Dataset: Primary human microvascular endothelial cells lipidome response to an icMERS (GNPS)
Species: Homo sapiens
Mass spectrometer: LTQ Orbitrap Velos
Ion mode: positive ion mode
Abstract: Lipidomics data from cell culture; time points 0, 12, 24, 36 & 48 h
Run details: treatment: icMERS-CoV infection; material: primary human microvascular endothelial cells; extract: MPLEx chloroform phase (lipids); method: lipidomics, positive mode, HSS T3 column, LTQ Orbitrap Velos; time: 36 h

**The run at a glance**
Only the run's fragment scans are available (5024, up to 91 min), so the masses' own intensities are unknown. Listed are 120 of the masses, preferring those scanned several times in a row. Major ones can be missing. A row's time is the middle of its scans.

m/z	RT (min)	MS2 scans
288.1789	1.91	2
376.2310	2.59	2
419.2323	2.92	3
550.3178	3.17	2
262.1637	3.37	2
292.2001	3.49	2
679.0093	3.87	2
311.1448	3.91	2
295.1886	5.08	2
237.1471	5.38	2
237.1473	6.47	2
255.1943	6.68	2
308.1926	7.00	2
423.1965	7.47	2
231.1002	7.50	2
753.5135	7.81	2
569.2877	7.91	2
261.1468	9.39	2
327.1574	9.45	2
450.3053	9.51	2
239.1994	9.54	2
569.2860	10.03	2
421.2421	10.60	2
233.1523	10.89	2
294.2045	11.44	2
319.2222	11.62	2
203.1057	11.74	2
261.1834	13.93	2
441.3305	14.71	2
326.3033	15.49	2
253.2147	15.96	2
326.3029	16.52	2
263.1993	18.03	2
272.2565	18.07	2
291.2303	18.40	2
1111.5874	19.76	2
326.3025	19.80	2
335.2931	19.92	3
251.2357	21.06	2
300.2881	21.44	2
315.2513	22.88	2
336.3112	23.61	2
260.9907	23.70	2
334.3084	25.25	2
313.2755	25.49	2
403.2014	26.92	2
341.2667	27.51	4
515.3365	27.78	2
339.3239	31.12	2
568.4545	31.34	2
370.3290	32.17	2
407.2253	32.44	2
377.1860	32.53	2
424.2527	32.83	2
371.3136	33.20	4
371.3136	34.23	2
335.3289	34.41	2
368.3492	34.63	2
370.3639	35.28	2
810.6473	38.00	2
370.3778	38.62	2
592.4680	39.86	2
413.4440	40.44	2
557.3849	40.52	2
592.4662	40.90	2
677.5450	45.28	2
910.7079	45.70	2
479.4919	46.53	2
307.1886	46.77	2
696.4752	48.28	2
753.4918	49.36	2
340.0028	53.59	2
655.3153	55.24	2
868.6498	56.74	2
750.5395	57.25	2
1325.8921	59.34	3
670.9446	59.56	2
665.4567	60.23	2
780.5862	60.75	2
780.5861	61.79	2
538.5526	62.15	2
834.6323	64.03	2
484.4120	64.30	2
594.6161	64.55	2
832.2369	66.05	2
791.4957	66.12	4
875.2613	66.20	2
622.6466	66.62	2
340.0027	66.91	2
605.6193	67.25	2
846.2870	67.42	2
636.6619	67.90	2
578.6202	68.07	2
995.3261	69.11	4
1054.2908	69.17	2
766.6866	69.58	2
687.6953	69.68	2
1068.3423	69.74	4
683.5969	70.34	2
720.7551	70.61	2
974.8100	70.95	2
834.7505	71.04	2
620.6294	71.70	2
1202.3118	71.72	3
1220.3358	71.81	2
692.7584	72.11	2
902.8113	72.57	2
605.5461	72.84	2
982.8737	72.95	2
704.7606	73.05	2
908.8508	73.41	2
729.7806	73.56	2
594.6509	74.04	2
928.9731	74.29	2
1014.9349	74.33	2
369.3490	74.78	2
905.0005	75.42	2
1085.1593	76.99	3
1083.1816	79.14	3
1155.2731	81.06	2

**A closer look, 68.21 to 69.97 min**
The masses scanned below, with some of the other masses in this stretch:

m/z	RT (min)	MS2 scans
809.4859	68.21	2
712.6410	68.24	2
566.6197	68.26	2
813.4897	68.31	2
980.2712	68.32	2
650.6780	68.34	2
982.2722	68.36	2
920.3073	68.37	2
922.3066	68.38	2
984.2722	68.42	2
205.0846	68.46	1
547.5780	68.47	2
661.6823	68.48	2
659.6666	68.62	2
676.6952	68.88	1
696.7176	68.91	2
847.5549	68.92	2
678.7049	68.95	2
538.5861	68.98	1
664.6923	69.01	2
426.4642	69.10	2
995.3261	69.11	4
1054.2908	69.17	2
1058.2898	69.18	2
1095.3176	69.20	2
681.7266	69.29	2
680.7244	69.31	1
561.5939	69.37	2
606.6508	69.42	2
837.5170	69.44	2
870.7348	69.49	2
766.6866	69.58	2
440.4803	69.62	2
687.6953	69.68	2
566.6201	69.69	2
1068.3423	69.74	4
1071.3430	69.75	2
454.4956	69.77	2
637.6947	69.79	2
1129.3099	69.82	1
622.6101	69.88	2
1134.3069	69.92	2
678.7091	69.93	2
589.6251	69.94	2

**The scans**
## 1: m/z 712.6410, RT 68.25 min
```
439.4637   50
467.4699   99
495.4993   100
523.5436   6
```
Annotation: Ion formula C43H86NO6+; adduct and structure open. A better scan would help confirm this.

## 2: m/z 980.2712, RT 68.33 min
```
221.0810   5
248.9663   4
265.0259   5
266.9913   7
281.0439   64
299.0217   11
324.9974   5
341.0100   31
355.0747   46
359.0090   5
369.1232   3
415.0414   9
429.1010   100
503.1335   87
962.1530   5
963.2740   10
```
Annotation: Likely siloxane background ion. A better scan would help confirm this.

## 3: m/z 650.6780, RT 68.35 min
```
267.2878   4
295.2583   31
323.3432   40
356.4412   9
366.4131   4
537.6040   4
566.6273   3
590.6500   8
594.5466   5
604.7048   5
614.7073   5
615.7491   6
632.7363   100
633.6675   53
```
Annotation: Best ion formula, uncertain: C43H88NO2+. A better scan would help confirm this.

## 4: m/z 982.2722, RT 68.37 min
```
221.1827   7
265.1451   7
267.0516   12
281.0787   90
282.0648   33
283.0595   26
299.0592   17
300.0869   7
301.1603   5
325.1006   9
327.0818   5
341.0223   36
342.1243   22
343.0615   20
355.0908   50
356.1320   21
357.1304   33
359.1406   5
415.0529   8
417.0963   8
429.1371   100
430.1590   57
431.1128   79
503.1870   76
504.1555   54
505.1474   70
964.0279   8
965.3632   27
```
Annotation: Likely siloxane background ion. A better scan would help confirm this.

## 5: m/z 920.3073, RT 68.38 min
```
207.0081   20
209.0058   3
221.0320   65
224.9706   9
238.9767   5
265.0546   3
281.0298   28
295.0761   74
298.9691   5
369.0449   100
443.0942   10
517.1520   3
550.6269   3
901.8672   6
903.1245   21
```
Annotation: Likely siloxane background ion. A better scan would help confirm this.

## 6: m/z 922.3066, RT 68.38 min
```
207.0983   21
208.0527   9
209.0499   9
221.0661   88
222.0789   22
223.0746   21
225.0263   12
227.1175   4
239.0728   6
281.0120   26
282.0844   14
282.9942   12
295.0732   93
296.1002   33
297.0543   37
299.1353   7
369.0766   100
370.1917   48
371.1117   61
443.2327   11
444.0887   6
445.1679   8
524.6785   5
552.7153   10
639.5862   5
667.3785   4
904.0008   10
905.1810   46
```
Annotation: Likely siloxane background ion. A better scan would help confirm this.

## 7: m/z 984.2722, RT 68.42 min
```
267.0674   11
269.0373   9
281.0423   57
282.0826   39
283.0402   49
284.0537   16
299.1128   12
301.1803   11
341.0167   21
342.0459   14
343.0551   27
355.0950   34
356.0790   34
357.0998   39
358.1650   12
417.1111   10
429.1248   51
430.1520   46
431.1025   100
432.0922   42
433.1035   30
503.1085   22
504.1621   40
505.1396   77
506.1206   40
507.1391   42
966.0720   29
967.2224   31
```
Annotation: Likely siloxane background ion. A better scan would help confirm this.

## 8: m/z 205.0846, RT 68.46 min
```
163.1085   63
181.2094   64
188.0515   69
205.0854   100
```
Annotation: Best ion formula, uncertain: C12H13O3+.

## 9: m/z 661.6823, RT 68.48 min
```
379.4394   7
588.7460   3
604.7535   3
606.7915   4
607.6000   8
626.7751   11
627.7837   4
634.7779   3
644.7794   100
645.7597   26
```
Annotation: Likely inorganic or metal-containing ion.

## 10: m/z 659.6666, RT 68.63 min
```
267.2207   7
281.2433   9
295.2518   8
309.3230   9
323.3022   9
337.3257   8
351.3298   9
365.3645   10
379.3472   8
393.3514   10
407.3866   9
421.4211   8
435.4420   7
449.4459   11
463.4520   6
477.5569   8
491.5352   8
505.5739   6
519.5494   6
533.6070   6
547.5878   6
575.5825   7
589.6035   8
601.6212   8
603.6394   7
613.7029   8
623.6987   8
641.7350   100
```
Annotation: Best ion formula, uncertain: C45H87O2+. Another ion of the same compound would help confirm this. Some main peaks are unassigned, so the spectrum may be mixed.

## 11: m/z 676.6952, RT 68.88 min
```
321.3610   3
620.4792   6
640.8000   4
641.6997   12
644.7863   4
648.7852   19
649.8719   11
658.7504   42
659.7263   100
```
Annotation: Likely inorganic or metal-containing ion.

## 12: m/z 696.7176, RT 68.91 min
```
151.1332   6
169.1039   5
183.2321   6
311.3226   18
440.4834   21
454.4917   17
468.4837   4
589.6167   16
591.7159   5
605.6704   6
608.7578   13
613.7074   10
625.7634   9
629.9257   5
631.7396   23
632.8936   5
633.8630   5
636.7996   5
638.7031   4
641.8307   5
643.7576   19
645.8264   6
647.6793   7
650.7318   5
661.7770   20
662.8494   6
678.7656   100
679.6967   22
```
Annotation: Likely inorganic or metal-containing ion.

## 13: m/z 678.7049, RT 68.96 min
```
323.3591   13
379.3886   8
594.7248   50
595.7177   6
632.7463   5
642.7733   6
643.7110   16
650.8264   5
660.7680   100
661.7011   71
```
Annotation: Likely inorganic or metal-containing ion.

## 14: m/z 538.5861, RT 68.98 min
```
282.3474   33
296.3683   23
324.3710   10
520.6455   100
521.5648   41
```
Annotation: Likely inorganic or metal-containing ion. A better scan would help confirm this.

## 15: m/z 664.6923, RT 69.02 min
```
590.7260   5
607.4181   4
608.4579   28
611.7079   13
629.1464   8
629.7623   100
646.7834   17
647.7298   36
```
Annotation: Ion formula C44H90NO2+; adduct and structure open. A better scan would help confirm this. Some main peaks are unassigned, so the spectrum may be mixed.

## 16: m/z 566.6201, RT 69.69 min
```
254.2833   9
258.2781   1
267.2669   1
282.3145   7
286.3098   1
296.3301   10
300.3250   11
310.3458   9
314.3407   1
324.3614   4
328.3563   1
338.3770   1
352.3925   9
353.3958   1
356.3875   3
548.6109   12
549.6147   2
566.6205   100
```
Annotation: C38H80NO+; most likely C38H79NO as [M+H]+. No structure assigned.
Peak formulas, by exact mass:
566.6205 C38H80NO+ precursor
548.6109 C38H78N+
356.3875 C23H50NO+
352.3925 C24H50N+
338.3770 C23H48N+
328.3563 C21H46NO+
324.3614 C22H46N+
314.3407 C20H44NO+
310.3458 C21H44N+
300.3250 C19H42NO+
296.3301 C20H42N+
286.3098 C18H40NO+
282.3145 C19H40N+
267.2669 C18H35O+
258.2781 C16H36NO+
254.2833 C17H36N+

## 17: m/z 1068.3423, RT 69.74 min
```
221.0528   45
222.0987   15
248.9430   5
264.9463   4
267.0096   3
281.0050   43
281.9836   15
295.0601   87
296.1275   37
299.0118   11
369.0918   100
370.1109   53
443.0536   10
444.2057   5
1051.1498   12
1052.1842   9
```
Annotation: Likely siloxane background ion. A better scan would help confirm this.

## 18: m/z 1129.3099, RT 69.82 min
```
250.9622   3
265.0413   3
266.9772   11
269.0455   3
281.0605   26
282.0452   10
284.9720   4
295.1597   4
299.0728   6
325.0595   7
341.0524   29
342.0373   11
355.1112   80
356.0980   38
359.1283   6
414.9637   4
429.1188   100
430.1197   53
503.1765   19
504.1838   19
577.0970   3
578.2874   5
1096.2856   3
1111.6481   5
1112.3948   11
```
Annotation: Likely siloxane background ion. A better scan would help confirm this.

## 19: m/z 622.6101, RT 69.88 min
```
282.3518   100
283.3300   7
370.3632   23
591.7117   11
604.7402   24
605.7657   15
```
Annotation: Best ion formula, uncertain: C40H80NO3+.

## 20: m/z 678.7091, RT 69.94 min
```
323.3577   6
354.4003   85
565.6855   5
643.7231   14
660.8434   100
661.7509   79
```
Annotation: Ion formula C45H92NO2+; adduct and structure open. A better scan would help confirm this. Some main peaks are unassigned, so the spectrum may be mixed.

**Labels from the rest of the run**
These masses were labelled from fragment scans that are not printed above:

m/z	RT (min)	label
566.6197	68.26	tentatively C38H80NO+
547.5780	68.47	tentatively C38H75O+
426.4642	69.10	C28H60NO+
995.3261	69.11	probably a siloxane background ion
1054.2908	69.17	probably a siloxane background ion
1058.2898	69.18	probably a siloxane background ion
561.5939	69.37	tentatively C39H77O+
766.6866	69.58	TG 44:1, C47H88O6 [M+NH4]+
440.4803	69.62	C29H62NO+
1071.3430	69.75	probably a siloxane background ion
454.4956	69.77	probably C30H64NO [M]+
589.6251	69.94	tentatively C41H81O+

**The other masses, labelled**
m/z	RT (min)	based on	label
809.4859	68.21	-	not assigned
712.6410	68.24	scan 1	probably C43H86NO6+
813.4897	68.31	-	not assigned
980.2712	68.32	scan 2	probably a siloxane background ion
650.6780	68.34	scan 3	tentatively C43H88NO2+
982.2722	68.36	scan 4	probably a siloxane background ion
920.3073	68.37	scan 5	probably a siloxane background ion
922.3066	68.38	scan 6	probably a siloxane background ion
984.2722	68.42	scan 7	probably a siloxane background ion
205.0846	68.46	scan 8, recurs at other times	tentatively C12H13O3+ (perhaps background, or a peak's tail)
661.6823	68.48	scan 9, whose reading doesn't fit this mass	not assigned
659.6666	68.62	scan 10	tentatively C45H87O2+ (the spectrum may be mixed)
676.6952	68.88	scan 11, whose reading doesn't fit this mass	not assigned
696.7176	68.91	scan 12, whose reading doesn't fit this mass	not assigned
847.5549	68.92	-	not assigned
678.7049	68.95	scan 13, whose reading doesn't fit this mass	not assigned
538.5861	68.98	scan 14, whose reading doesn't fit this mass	not assigned
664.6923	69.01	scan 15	probably C44H90NO2+ (the spectrum may be mixed)
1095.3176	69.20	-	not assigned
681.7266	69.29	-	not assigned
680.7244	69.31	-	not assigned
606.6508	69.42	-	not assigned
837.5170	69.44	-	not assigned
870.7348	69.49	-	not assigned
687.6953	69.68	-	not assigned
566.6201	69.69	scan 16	probably C38H79NO [M+H]+
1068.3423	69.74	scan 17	probably a siloxane background ion
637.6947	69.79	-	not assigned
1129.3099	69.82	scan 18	probably a siloxane background ion
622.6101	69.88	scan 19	tentatively C40H80NO3+
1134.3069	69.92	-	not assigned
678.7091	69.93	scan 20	probably C45H92NO2+ (the spectrum may be mixed)